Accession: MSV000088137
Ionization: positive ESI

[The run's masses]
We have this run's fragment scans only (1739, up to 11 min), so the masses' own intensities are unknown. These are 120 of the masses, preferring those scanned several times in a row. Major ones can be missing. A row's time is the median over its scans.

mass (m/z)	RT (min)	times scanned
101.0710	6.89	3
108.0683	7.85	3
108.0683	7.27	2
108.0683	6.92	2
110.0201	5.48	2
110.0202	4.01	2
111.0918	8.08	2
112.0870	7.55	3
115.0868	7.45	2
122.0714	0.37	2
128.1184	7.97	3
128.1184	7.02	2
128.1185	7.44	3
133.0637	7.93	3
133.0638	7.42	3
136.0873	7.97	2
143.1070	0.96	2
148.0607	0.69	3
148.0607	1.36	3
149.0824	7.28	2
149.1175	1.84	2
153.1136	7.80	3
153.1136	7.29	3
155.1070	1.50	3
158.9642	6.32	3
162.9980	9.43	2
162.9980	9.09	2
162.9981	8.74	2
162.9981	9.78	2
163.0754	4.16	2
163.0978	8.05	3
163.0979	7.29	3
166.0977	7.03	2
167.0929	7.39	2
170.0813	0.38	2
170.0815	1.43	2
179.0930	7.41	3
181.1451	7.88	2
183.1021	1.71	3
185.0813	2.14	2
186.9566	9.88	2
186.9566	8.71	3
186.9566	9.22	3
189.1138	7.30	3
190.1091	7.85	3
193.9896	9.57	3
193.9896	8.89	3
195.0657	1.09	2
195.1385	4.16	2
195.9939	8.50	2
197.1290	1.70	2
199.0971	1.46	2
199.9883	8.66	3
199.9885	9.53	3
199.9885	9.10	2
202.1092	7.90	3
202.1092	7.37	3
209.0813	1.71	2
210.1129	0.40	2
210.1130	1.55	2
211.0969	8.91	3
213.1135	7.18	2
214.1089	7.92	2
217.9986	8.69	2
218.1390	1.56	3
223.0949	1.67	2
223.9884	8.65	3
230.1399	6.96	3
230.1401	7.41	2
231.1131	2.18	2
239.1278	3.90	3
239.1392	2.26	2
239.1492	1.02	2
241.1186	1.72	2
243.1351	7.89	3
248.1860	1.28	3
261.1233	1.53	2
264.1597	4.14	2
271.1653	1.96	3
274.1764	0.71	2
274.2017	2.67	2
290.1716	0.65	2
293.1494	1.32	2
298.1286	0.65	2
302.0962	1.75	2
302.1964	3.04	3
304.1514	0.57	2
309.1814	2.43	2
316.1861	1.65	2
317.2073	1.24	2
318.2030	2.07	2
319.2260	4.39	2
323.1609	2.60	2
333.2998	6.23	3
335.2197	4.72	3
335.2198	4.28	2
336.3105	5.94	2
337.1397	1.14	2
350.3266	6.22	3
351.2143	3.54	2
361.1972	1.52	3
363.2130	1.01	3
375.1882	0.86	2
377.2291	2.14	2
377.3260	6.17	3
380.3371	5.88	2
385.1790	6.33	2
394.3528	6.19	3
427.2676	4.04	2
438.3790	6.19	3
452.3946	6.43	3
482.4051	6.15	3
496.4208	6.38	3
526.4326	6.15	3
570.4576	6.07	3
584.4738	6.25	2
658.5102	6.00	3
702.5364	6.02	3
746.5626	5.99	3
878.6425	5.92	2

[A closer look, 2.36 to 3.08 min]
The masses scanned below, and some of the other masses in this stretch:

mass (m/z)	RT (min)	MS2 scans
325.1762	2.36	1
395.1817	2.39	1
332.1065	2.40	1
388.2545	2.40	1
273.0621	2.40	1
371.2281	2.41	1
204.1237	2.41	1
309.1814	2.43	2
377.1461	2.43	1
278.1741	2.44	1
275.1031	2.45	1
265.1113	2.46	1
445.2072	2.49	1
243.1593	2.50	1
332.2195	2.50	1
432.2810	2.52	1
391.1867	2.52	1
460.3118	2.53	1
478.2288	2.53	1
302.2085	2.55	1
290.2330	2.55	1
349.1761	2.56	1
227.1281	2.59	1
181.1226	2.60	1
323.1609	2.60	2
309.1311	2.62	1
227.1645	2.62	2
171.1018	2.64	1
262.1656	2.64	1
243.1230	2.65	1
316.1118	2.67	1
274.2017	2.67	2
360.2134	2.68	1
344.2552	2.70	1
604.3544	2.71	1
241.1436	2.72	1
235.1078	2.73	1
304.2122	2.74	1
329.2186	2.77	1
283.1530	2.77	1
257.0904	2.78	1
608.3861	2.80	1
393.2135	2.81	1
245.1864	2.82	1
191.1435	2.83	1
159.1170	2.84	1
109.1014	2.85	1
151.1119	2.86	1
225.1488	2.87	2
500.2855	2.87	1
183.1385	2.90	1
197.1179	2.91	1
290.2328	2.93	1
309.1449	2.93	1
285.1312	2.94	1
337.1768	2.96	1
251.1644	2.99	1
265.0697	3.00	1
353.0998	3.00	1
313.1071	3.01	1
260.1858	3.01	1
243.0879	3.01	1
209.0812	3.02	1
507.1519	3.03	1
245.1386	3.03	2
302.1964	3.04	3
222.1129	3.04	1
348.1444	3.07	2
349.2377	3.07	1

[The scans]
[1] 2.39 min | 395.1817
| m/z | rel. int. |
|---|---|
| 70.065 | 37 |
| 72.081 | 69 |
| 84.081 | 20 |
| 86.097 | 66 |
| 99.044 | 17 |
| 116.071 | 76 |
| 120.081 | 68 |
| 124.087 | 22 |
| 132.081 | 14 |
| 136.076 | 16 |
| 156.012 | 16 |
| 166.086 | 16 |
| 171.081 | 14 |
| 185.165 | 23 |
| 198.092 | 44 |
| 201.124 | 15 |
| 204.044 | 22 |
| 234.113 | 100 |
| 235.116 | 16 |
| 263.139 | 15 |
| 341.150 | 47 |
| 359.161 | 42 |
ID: Likely formula C19H26N2O7 ([M+H]+, ion C19H27N2O7+). (p = 0.89).
Assigned peaks: 70.065 = C4H8N+; 72.081 = C4H10N+; 84.081 = C5H10N+; 86.097 = C5H12N+; 99.044 = C5H7O2+; 116.071 = C5H10NO2+; 120.081 = C8H10N+; 132.081 = C9H10N+; 136.076 = C8H10NO+; 166.086 = C9H12NO2+; 171.081 = C12H11O+; 185.165 = C10H21N2O+; 198.092 = C13H12NO+ (C6H15NO6 lost); 201.124 = C9H17N2O3+ (C10H10O4 lost); 234.113 = C13H16NO3+ (C6H11NO4 lost); 263.139 = C14H19N2O3+ (C5H8O4 lost); 341.150 = C19H21N2O4+ (3 H2O lost); 359.161 = C19H23N2O5+ (2 H2O lost)

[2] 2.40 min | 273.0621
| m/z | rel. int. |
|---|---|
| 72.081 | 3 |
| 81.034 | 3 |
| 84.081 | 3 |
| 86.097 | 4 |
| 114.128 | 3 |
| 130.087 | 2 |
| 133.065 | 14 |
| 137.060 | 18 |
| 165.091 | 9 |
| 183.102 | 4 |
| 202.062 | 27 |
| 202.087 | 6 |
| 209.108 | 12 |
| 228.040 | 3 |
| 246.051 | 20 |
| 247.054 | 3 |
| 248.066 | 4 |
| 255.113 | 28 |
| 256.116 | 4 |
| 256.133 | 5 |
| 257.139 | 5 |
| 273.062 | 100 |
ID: Neutral losses: HCN to 246.051, CH3NO to 228.040. By mass alone: 137.060 C8H9O2+, 130.087 C6H12NO2+, 86.097 C5H12N+, 84.081 C5H10N+, 81.034 C5H5O+, 72.081 C4H10N+. Formula: undetermined. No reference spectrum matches.

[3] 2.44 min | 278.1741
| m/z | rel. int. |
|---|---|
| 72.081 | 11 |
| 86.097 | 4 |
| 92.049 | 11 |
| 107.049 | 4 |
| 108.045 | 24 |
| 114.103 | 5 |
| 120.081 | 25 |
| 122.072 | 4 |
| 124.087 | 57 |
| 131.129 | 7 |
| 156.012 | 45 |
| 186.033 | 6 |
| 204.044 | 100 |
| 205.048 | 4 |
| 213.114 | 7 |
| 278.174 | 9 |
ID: Best ion formula, uncertain: C16H24NO3+. Some main peaks are unassigned, so the spectrum may be mixed.

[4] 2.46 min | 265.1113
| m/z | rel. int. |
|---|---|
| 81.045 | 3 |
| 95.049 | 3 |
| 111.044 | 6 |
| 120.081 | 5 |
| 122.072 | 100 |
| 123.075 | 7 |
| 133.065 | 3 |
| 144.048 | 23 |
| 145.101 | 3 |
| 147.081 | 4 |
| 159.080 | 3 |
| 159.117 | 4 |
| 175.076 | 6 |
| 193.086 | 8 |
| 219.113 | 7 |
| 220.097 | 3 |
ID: Best ion formula, uncertain: C12H17N4OS+. (p = 0.78).
Assigned peaks: 120.081 = C8H10N+ (C4H7N3OS lost); 122.072 = C6H8N3+ (C6H9NOS lost); 144.048 = C6H10NOS+ (C6H7N3 lost)

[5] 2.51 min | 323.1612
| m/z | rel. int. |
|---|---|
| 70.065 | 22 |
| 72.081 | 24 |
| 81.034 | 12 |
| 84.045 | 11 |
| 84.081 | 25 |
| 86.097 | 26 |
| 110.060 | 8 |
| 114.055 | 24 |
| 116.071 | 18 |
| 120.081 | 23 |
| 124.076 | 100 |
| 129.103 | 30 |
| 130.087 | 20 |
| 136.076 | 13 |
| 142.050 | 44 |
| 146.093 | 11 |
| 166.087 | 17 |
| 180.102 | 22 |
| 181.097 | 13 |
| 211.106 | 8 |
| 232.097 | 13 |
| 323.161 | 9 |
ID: Best ion formula, uncertain: C16H23N2O5+. This scan alone may not settle the call. (p = 0.71).
Assigned peaks: 70.065 = C4H8N+; 72.081 = C4H10N+; 81.034 = C5H5O+; 84.045 = C4H6NO+; 84.081 = C5H10N+; 86.097 = C5H12N+; 110.060 = C6H8NO+; 114.055 = C5H8NO2+; 116.071 = C5H10NO2+; 120.081 = C8H10N+; 124.076 = C7H10NO+ (C9H13NO4 lost); 129.103 = C6H13N2O+ (C10H10O4 lost); 130.087 = C6H12NO2+ (C10H11NO3 lost); 136.076 = C8H10NO+ (C8H13NO4 lost); 142.050 = C6H8NO3+ (C10H15NO2 lost); 166.087 = C9H12NO2+ (C7H11NO3 lost); 180.102 = C10H14NO2+ (C6H9NO3 lost); 181.097 = C9H13N2O2+ (C7H10O3 lost); 232.097 = C13H14NO3+ (C3H9NO2 lost); 323.161 = precursor

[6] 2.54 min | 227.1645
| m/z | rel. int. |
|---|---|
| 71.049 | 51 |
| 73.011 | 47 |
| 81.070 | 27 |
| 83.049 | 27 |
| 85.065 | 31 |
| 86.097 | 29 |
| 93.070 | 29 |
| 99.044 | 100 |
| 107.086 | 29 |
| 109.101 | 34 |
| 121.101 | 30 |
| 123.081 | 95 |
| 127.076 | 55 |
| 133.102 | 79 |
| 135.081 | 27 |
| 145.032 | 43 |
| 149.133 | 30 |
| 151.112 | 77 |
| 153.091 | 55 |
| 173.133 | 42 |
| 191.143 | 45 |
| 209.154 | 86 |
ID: Neutral losses: H2O to 209.154, 2 H2O to 191.143, 3 H2O to 173.133. By mass alone: 151.112 C10H15O+, 149.133 C11H17+, 127.076 C7H11O2+, 123.081 C8H11O+, 121.101 C9H13+, 109.101 C8H13+, 107.086 C8H11+, 99.044 C5H7O2+, 93.070 C7H9+, 85.065 C5H9O+, 83.049 C5H7O+, 81.070 C6H9+, 71.049 C4H7O+. Formula: undetermined. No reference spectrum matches.

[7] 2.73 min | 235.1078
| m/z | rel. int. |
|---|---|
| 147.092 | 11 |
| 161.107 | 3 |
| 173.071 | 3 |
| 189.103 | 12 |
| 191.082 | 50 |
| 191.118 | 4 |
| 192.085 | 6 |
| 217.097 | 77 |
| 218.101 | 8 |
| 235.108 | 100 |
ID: [M+H]+ of C12H14N2O3; best candidate, uncertain: 4-(2-hydroxyethyl)-6,7-dimethyl-1H-quinoxaline-2,3-dione, Cc1cc2[nH]c(=O)c(=O)n(CCO)c2cc1C. (p = 0.55).
Assigned peaks: 147.092 = C9H11N2+ (C3H4O3 lost); 173.071 = C10H9N2O+ (C2H6O2 lost); 189.103 = C11H13N2O+ (CH2O2 lost); 191.082 = C10H11N2O2+ (C2H4O lost); 191.118 = C11H15N2O+ (CO2 lost); 217.097 = C12H13N2O2+ (H2O lost); 235.108 = precursor
Structure candidates for C12H14N2O3 [M+H]+, most likely first: 4-(2-hydroxyethyl)-6,7-dimethyl-1H-quinoxaline-2,3-dione, Cc1cc2[nH]c(=O)c(=O)n(CCO)c2cc1C: 0.55; something else: 0.45

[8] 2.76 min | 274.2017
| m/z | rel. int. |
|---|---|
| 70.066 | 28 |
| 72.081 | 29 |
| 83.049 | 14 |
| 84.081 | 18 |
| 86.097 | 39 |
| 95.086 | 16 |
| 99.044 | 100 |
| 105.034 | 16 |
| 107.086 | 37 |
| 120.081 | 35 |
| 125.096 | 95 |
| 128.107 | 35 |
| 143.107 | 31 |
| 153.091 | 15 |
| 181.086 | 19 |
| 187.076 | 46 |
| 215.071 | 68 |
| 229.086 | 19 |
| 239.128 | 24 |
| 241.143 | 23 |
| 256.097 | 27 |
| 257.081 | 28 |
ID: Best ion formula, uncertain: C14H28NO4+. (p = 0.86).
Assigned peaks: 70.066 = C4H8N+; 72.081 = C4H10N+; 83.049 = C5H7O+ (C9H21NO3 lost); 84.081 = C5H10N+ (C9H18O4 lost); 86.097 = C5H12N+ (C9H16O4 lost); 95.086 = C7H11+ (C7H17NO4 lost); 99.044 = C5H7O2+ (C9H21NO2 lost); 105.034 = C7H5O+; 107.086 = C8H11+; 120.081 = C8H10N+; 125.096 = C8H13O+ (C6H15NO3 lost); 128.107 = C7H14NO+ (C7H14O3 lost); 143.107 = C8H15O2+ (C6H13NO2 lost)

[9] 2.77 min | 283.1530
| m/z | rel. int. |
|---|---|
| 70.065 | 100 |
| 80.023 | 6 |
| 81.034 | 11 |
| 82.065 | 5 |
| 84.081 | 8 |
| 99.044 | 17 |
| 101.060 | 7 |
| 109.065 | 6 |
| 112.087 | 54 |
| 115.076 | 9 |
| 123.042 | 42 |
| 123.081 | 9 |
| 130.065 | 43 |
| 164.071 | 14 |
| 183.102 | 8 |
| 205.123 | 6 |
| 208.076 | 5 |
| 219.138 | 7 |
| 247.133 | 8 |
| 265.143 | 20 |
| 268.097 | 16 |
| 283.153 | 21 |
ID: Neutral losses: H2O to 265.143. By mass alone: 130.065 C9H8N+, 123.081 C8H11O+, 115.076 C6H11O2+, 112.087 C5H10N3+, 109.065 C7H9O+, 101.060 C5H9O2+, 99.044 C5H7O2+, 84.081 C5H10N+, 82.065 C5H8N+, 81.034 C5H5O+, 70.065 C4H8N+. Commonly read as 130.065 (indole methylene), 70.065 (proline immonium), though other structures fit. Formula: undetermined. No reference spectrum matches.

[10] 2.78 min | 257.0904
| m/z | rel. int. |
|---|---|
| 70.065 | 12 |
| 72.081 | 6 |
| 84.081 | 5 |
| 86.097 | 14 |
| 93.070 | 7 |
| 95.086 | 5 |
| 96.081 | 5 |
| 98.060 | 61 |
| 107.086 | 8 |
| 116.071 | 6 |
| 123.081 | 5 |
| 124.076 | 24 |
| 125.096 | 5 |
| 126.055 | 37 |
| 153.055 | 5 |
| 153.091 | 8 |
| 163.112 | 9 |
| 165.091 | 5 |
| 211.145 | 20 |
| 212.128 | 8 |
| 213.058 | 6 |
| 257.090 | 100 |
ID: Appears at about the same time as scan 7, and the two masses fit one molecule, C12H14N2O3, as [M+H]+ there and [M+Na]+ here. The ion is then C12H14N2NaO3+.
Assigned peaks: 70.065 = C4H8N+ (C8H6NNaO3 lost); 72.081 = C4H10N+ (C8H4NNaO3 lost); 84.081 = C5H10N+ (C7H4NNaO3 lost); 93.070 = C7H9+ (C5H5N2NaO3 lost); 95.086 = C7H11+ (C5H3N2NaO3 lost); 96.081 = C6H10N+ (C6H4NNaO3 lost); 98.060 = C5H8NO+ (C7H6NNaO2 lost); 107.086 = C8H11+ (C4H3N2NaO3 lost); 116.071 = C5H10NO2+ (C7H4NNaO lost); 123.081 = C8H11O+ (C4H3N2NaO2 lost); 124.076 = C7H10NO+ (C5H4NNaO2 lost); 125.096 = C8H13O+ (C4HN2NaO2 lost); 126.055 = C6H8NO2+ (C6H6NNaO lost); 153.055 = C8H9O3+ (C4H5N2Na lost); 153.091 = C9H13O2+ (C3HN2NaO lost); 165.091 = C10H13O2+ (C2HN2NaO lost); 257.090 = precursor

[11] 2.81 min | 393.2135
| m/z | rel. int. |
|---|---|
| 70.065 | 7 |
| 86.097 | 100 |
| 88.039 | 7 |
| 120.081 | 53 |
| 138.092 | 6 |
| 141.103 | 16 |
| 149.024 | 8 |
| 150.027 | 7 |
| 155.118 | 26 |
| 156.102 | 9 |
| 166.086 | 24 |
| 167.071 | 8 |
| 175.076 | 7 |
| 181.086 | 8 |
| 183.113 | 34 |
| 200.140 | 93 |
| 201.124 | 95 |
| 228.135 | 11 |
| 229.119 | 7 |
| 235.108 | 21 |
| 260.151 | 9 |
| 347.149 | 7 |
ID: Tentatively Asn-Ile-Phe, CCC(C)C(NC(=O)C(N)CC(N)=O)C(=O)NC(Cc1ccccc1)C(=O)O or a related isomer (C19H28N4O5, [M+H]+). (p = 0.50).
Assigned peaks: 70.065 = C4H8N+; 86.097 = C5H12N+; 88.039 = C3H6NO2+; 120.081 = C8H10N+; 138.092 = C8H12NO+; 141.103 = C7H13N2O+; 149.024 = C8H5O3+; 155.118 = C8H15N2O+; 156.102 = C8H14NO2+; 166.086 = C9H12NO2+; 167.071 = C9H11O3+; 175.076 = C11H11O2+; 181.086 = C10H13O3+; 183.113 = C9H15N2O2+; 200.140 = C9H18N3O2+ (C10H11NO3 lost); 201.124 = C9H17N2O3+ (C10H12N2O2 lost); 228.135 = C10H18N3O3+ (C9H11NO2 lost); 229.119 = C10H17N2O4+ (C9H12N2O lost); 235.108 = C12H15N2O3+ (C7H14N2O2 lost)

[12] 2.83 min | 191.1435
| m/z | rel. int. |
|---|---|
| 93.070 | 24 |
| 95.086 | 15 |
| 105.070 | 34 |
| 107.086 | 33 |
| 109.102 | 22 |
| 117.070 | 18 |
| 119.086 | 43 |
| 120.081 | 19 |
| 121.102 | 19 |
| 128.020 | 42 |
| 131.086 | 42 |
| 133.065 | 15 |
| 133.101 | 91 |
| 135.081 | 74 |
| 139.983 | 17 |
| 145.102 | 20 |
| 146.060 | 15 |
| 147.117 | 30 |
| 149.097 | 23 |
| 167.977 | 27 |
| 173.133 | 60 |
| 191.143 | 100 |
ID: Neutral losses: H2O to 173.133, C3H6 to 149.097, C2H6O to 145.102, C4H8 to 135.081. Candidate ion formulas, none certain: C13H19O+, score 0.91. If C13H19O+: assigned ions: 173.133 C13H17+, 149.097 C10H13O+, 147.117 C11H15+, 145.102 C11H13+, 135.081 C9H11O+, 133.101 C10H13+, 133.065 C9H9O+, 131.086 C10H11+, 121.102 C9H13+, 119.086 C9H11+, 117.070 C9H9+, 109.102 C8H13+, 107.086 C8H11+, 105.070 C8H9+, 95.086 C7H11+, 93.070 C7H9+. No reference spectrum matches.

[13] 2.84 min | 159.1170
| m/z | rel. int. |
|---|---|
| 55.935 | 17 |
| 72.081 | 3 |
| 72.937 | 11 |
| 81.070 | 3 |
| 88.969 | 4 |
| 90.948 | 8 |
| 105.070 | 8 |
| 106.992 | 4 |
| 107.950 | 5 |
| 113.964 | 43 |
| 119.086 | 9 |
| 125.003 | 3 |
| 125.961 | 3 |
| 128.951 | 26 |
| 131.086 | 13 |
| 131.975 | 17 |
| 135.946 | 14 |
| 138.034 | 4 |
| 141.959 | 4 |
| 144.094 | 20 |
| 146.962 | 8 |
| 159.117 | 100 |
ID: Composition C12H15+; not identified further. May be an in-source fragment.

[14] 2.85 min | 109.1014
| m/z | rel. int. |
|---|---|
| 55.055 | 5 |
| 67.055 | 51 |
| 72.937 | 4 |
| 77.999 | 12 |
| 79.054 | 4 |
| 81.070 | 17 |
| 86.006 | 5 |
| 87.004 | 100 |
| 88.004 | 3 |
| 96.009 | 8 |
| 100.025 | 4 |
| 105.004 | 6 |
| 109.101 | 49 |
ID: Composition C8H13+; not identified further. This scan alone may not settle the call.

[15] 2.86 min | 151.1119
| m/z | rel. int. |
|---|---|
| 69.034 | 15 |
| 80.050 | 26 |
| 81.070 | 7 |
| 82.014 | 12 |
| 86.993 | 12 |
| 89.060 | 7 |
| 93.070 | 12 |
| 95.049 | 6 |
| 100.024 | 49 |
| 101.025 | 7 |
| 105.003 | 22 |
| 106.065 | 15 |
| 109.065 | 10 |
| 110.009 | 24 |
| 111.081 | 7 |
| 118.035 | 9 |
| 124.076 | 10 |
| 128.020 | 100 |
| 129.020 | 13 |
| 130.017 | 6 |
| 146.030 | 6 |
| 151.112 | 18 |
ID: Composition C10H15O+; not identified further. Some main peaks are unassigned, so the spectrum may be mixed.

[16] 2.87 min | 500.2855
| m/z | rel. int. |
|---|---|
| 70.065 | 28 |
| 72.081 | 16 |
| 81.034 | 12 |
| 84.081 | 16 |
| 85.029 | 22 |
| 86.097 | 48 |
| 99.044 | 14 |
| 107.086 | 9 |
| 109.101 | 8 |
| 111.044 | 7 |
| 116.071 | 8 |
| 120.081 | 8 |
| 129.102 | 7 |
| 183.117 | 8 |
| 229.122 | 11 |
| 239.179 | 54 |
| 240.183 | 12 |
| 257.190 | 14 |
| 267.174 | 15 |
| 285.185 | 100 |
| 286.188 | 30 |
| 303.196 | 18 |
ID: Best ion formula, uncertain: C25H42NO9+. (p = 0.80).
Assigned peaks: 81.034 = C5H5O+; 85.029 = C4H5O2+; 99.044 = C5H7O2+; 107.086 = C8H11+; 109.101 = C8H13+; 111.044 = C6H7O2+; 183.117 = C14H15+; 229.122 = C15H17O2+; 239.179 = C18H23+; 257.190 = C18H25O+; 267.174 = C19H23O+; 303.196 = C19H27O3+ (C6H15NO6 lost)

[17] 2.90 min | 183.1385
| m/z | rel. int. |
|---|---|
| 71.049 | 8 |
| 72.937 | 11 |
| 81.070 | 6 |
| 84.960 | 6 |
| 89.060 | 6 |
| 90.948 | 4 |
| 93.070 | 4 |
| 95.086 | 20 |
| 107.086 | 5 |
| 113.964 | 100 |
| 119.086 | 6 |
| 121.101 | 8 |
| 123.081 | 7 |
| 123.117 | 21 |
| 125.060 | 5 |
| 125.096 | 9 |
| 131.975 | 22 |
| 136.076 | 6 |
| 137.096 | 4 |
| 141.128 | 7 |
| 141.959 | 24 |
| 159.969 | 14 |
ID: Likely formula C11H18O2 ([M+H]+, ion C11H19O2+). Some main peaks are unassigned, so the spectrum may be mixed.

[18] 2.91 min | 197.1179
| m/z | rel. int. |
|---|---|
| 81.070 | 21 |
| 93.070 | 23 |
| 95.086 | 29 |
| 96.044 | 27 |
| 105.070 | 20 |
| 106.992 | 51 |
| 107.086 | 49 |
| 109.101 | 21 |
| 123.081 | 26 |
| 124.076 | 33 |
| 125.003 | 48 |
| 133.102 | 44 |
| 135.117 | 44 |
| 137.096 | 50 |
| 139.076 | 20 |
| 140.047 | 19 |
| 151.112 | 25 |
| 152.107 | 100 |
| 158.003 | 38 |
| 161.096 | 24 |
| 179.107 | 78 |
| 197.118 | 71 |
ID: Composition C11H17O3+; not identified further. (p = 0.92).
Assigned peaks: 81.070 = C6H9+ (C5H8O3 lost); 93.070 = C7H9+ (C4H8O3 lost); 95.086 = C7H11+ (C4H6O3 lost); 105.070 = C8H9+ (C3H8O3 lost); 107.086 = C8H11+ (C3H6O3 lost); 109.101 = C8H13+ (C3H4O3 lost); 123.081 = C8H11O+ (C3H6O2 lost); 133.102 = C10H13+ (CH2O2 + H2O lost); 135.117 = C10H15+ (CH2O3 lost); 137.096 = C9H13O+ (C2H4O2 lost); 139.076 = C8H11O2+ (C3H6O lost); 140.047 = C7H8O3+•; 151.112 = C10H15O+ (CH2O2 lost); 161.096 = C11H13O+ (2 H2O lost); 179.107 = C11H15O2+ (H2O lost); 197.118 = precursor
Structure candidates for C11H16O3 [M+H]+, most likely first: Loliolide, CC1(C)CC(O)CC2(C)OC(=O)C=C12: 0.19; something else: 0.81

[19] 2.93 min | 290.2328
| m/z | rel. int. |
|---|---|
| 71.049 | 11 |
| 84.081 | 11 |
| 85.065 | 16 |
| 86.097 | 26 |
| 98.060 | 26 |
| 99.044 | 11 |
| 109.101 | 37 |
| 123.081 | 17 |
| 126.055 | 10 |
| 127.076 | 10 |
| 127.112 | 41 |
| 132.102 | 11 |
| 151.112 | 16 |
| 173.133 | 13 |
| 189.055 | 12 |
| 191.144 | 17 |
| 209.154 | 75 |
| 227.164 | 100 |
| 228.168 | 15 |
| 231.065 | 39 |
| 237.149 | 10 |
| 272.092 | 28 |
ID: Best ion formula, uncertain: C15H32NO4+. (p = 0.77).
Assigned peaks: 71.049 = C4H7O+; 85.065 = C5H9O+; 99.044 = C5H7O2+; 109.101 = C8H13+; 123.081 = C8H11O+; 127.076 = C7H11O2+; 127.112 = C8H15O+ (C7H17NO3 lost); 151.112 = C10H15O+; 173.133 = C13H17+; 191.144 = C13H19O+; 209.154 = C13H21O2+; 227.164 = C13H23O3+

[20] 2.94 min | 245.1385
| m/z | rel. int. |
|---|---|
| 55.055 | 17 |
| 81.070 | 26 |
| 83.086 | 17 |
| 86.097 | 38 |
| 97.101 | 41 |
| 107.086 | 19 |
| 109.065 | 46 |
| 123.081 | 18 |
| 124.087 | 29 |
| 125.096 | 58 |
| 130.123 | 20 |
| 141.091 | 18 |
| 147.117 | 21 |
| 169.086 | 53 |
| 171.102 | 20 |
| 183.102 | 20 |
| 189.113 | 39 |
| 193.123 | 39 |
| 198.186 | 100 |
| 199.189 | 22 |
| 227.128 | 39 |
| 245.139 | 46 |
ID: Neutral losses: H2O to 227.128, C6H10O5 to 83.086. By mass alone: 171.102 C9H15O3+, 141.091 C8H13O2+, 125.096 C8H13O+, 124.087 C6H10N3+, 123.081 C8H11O+, 109.065 C7H9O+, 107.086 C8H11+, 97.101 C7H13+, 86.097 C5H12N+, 83.086 C6H11+, 81.070 C6H9+, 55.055 C4H7+. Commonly read as 86.097 (leucine or isoleucine immonium), though other structures fit. Formula: undetermined. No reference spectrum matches.

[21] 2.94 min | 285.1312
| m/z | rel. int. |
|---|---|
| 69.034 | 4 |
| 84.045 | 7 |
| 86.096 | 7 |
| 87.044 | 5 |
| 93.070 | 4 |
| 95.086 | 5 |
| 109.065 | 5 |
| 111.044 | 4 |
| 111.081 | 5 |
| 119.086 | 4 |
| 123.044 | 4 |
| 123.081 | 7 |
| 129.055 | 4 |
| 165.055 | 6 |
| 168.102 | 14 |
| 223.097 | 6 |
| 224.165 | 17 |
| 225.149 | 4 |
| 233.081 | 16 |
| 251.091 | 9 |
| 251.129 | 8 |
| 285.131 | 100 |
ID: By mass alone: 129.055 C6H9O3+, 123.081 C8H11O+, 119.086 C9H11+, 111.081 C7H11O+, 109.065 C7H9O+, 95.086 C7H11+, 93.070 C7H9+, 87.044 C4H7O2+, 86.096 C5H12N+, 84.045 C4H6NO+, 69.034 C4H5O+. Commonly read as 86.096 (leucine or isoleucine immonium), 84.045 (glutamate or glutamine fragment), though other structures fit. Formula: undetermined. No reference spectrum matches.

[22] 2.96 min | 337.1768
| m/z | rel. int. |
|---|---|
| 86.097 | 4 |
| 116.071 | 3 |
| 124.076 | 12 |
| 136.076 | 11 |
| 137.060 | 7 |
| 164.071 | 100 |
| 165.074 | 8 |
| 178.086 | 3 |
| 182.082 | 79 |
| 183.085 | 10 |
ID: Likely formula C17H24N2O5 ([M+H]+, ion C17H25N2O5+). This scan alone may not settle the call. (p = 0.71).
Assigned peaks: 86.097 = C5H12N+; 124.076 = C7H10NO+; 136.076 = C8H10NO+; 137.060 = C8H9O2+; 164.071 = C9H10NO2+ (C8H15NO3 lost); 182.082 = C9H12NO3+ (C8H13NO2 lost)

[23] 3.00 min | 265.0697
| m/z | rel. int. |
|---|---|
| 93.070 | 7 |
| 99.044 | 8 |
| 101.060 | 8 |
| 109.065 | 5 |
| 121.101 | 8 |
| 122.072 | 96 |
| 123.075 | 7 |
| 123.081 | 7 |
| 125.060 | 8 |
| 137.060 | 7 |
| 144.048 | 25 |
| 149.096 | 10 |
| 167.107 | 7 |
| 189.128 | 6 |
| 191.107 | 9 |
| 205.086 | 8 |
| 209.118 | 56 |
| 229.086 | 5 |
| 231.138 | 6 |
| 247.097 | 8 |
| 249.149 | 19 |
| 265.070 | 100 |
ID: Best ion formula, uncertain: C12H10N4NaO2+. Another ion of the same compound would help confirm this.

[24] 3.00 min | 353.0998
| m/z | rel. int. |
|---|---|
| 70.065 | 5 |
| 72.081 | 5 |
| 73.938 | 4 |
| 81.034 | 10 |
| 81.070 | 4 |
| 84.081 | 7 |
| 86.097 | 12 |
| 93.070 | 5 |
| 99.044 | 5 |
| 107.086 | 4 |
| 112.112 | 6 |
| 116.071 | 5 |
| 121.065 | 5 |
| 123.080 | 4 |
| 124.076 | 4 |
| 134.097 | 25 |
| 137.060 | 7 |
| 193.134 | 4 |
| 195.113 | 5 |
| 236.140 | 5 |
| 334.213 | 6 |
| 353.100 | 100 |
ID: By mass alone: 137.060 C8H9O2+, 134.097 C9H12N+, 124.076 C7H10NO+, 123.080 C8H11O+, 121.065 C8H9O+, 116.071 C5H10NO2+, 112.112 C7H14N+, 107.086 C8H11+, 99.044 C5H7O2+, 93.070 C7H9+, 86.097 C5H12N+, 84.081 C5H10N+, 81.070 C6H9+, 81.034 C5H5O+, 72.081 C4H10N+, 70.065 C4H8N+. Commonly read as 86.097 (leucine or isoleucine immonium), 84.081 (lysine or pipecolate immonium), 70.065 (proline immonium), though other structures fit. Formula: undetermined. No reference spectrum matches.

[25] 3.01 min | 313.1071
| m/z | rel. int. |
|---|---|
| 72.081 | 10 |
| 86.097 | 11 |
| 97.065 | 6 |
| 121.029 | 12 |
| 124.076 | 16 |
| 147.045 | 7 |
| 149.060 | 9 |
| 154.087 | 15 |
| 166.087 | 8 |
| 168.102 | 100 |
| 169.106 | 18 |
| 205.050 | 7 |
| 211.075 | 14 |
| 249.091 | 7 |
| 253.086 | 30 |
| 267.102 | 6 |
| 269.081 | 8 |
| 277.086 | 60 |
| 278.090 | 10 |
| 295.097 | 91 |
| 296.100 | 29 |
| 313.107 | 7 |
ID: Neutral losses: H2O to 295.097, 2 H2O to 277.086, C2H4O2 to 253.086. By mass alone: 154.087 C8H12NO2+, 124.076 C7H10NO+, 97.065 C6H9O+, 86.097 C5H12N+, 72.081 C4H10N+. Formula: undetermined. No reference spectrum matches.

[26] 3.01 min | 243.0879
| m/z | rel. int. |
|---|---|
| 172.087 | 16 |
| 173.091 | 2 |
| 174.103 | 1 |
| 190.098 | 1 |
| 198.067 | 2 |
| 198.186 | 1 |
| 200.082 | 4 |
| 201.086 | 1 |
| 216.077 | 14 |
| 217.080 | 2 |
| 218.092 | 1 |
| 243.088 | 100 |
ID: Level 2: lumichrome | C12H10N4O2 | [M+H]+ | Cc1cc2nc3[nH]c(=O)[nH]c(=O)c3nc2cc1C.
Assigned peaks: 172.087 = C10H10N3+ (C2HNO2 lost); 198.067 = C11H8N3O+ (CH3NO lost); 200.082 = C11H10N3O+ (HNCO lost); 216.077 = C11H10N3O2+ (HCN lost); 243.088 = precursor

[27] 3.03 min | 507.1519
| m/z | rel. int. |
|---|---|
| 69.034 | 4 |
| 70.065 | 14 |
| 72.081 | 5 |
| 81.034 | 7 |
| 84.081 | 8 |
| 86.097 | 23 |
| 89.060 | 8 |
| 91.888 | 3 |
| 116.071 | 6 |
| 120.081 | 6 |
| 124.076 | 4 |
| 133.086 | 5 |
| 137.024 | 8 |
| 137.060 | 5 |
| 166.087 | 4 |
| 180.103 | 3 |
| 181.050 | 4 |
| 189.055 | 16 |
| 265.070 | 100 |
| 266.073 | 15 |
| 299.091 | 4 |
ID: Appears at about the same time as scan 26, and together they fit one molecule, C12H10N4O2, as [M+H]+ there and [2M+Na]+ here. Going by this scan only: By mass alone: 120.081 C8H10N+, 116.071 C5H10NO2+, 89.060 C4H9O2+, 86.097 C5H12N+, 84.081 C5H10N+, 81.034 C5H5O+, 72.081 C4H10N+, 70.065 C4H8N+. Commonly read as 86.097 (leucine or isoleucine immonium), though other structures fit. Formula: undetermined. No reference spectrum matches.

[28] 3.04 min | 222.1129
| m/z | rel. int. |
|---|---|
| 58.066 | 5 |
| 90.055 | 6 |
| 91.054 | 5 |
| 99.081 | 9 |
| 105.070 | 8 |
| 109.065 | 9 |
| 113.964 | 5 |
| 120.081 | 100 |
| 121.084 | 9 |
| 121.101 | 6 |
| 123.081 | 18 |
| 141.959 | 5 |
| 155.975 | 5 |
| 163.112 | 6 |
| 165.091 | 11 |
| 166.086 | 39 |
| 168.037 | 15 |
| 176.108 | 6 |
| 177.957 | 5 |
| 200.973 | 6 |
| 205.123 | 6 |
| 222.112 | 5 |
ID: [M+H]+ of C12H15NO3, probably 3-phenyl-2-(propanoylamino)propanoic acid, CCC(=O)NC(Cc1ccccc1)C(=O)O. (p = 0.76).
Assigned peaks: 58.066 = C3H8N+ (C9H8O3 lost); 90.055 = C3H8NO2+ (C9H8O lost); 91.054 = C7H7+ benzyl/tropylium; 99.081 = C6H11O+ (C6H5NO2 lost); 105.070 = C8H9+ (C4H7NO3 lost); 109.065 = C7H9O+ (C5H7NO2 lost); 120.081 = C8H10N+ phenylalanine immonium; 121.101 = C9H13+ (C3H3NO3 lost); 123.081 = C8H11O+ (C4H5NO2 lost); 163.112 = C11H15O+ (CHNO2 lost); 165.091 = C10H13O2+ (C2H3NO lost); 166.086 = C9H12NO2+ (C3H4O lost); 176.108 = C11H14NO+ (CH2O2 lost); 222.112 = precursor
Structure candidates for C12H15NO3 [M+H]+, most likely first: 3-phenyl-2-(propanoylamino)propanoic acid, CCC(=O)NC(Cc1ccccc1)C(=O)O: 0.76; [2-phenyl-1-(propanoylamino)ethyl] formate, CCC(=O)NC(Cc1ccccc1)OC=O: 0.04; something else: 0.20

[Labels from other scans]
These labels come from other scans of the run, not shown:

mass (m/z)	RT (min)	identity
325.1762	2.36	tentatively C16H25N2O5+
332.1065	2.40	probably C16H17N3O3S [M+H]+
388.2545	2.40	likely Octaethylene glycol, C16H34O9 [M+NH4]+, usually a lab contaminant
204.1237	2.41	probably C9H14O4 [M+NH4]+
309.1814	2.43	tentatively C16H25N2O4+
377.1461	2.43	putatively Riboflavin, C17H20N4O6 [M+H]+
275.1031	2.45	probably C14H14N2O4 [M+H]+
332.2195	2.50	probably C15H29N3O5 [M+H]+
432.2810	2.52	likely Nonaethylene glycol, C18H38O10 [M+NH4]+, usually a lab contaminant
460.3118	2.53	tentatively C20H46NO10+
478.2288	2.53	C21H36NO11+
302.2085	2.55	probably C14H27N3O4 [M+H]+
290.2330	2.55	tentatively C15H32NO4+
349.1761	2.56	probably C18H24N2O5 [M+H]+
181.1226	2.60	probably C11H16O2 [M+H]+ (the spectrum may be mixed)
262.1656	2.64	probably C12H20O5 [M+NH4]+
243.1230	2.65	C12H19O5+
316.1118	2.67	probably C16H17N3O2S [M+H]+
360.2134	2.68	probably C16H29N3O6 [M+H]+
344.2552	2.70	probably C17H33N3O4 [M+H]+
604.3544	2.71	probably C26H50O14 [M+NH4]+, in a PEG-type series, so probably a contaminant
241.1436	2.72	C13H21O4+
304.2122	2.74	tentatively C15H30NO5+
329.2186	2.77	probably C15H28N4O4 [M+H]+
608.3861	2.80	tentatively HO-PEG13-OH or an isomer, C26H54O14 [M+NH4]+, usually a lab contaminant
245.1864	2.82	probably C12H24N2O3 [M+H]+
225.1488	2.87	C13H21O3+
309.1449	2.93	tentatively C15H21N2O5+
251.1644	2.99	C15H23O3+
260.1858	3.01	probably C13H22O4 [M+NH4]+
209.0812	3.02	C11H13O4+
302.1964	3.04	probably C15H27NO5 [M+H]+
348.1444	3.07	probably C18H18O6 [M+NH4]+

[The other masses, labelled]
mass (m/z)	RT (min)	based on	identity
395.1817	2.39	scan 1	probably C19H26N2O7 [M+H]+
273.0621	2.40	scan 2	unassigned
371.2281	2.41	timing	probably [M+H]+ of the molecule that gives 388.2545 (likely Octaethylene glycol), usually a lab contaminant
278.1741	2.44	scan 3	tentatively C16H24NO3+ (the spectrum may be mixed)
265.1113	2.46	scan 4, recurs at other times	tentatively C12H17N4OS+ (perhaps background, or a peak's tail)
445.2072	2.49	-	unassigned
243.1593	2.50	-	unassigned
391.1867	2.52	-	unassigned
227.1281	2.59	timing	probably [M+H-H2O]+ of the molecule that gives 262.1656 (C12H20O5)
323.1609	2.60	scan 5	tentatively C16H23N2O5+
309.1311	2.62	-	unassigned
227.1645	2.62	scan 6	unassigned
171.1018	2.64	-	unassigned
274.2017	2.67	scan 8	tentatively C14H28NO4+
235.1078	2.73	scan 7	tentatively 4-(2-hydroxyethyl)-6,7-dimethyl-1H-quinoxaline-2,3-dione, C12H14N2O3 [M+H]+
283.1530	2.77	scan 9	unassigned
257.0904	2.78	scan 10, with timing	probably [M+Na]+ of the molecule that gives 235.1078 (C12H14N2O3)
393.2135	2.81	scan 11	tentatively Asn-Ile-Phe or an isomer, C19H28N4O5 [M+H]+
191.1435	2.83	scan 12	unassigned
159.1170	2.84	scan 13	probably C12H15+
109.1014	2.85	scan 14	probably C8H13+
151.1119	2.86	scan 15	probably C10H15O+ (the spectrum may be mixed)
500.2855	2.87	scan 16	tentatively C25H42NO9+
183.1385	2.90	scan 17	probably C11H18O2 [M+H]+ (the spectrum may be mixed)
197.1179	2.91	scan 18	C11H17O3+
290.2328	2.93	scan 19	tentatively C15H32NO4+
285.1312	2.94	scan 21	unassigned
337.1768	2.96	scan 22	probably C17H24N2O5 [M+H]+
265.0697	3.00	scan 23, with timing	probably [M+Na]+ of the molecule that gives 243.0879 (putatively lumichrome)
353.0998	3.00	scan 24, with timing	probably [M+Na]+ of the molecule that gives 348.1444 (C18H18O6)
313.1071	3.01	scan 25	unassigned
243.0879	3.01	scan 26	putatively lumichrome, C12H10N4O2 [M+H]+
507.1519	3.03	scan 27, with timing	probably [2M+Na]+ of the molecule that gives 243.0879 (putatively lumichrome)
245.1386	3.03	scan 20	unassigned
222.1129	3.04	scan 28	likely 3-phenyl-2-(propanoylamino)propanoic acid, C12H15NO3 [M+H]+
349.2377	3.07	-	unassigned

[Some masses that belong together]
- At 2.40 min, 2 masses probably come from one molecule, likely Octaethylene glycol (C16H34O9), usually a lab contaminant: 388.2545 [M+NH4]+ and 371.2281 [M+H]+.
- At 2.64 min, 2 masses probably come from one molecule, C12H20O5: 262.1656 [M+NH4]+ and 227.1281 [M+H-H2O]+.
- At 2.73 min, 2 masses probably come from one molecule, tentatively 4-(2-hydroxyethyl)-6,7-dimethyl-1H-quinoxaline-2,3-dione (C12H14N2O3): 235.1078 [M+H]+ and 257.0904 [M+Na]+.
- At 3.01 min, 3 masses probably come from one molecule, putatively lumichrome (C12H10N4O2): 243.0879 [M+H]+, 265.0697 [M+Na]+ and 507.1519 [2M+Na]+.
- At 3.07 min, 2 masses probably come from one molecule, C18H18O6: 348.1444 [M+NH4]+ and 353.0998 [M+Na]+.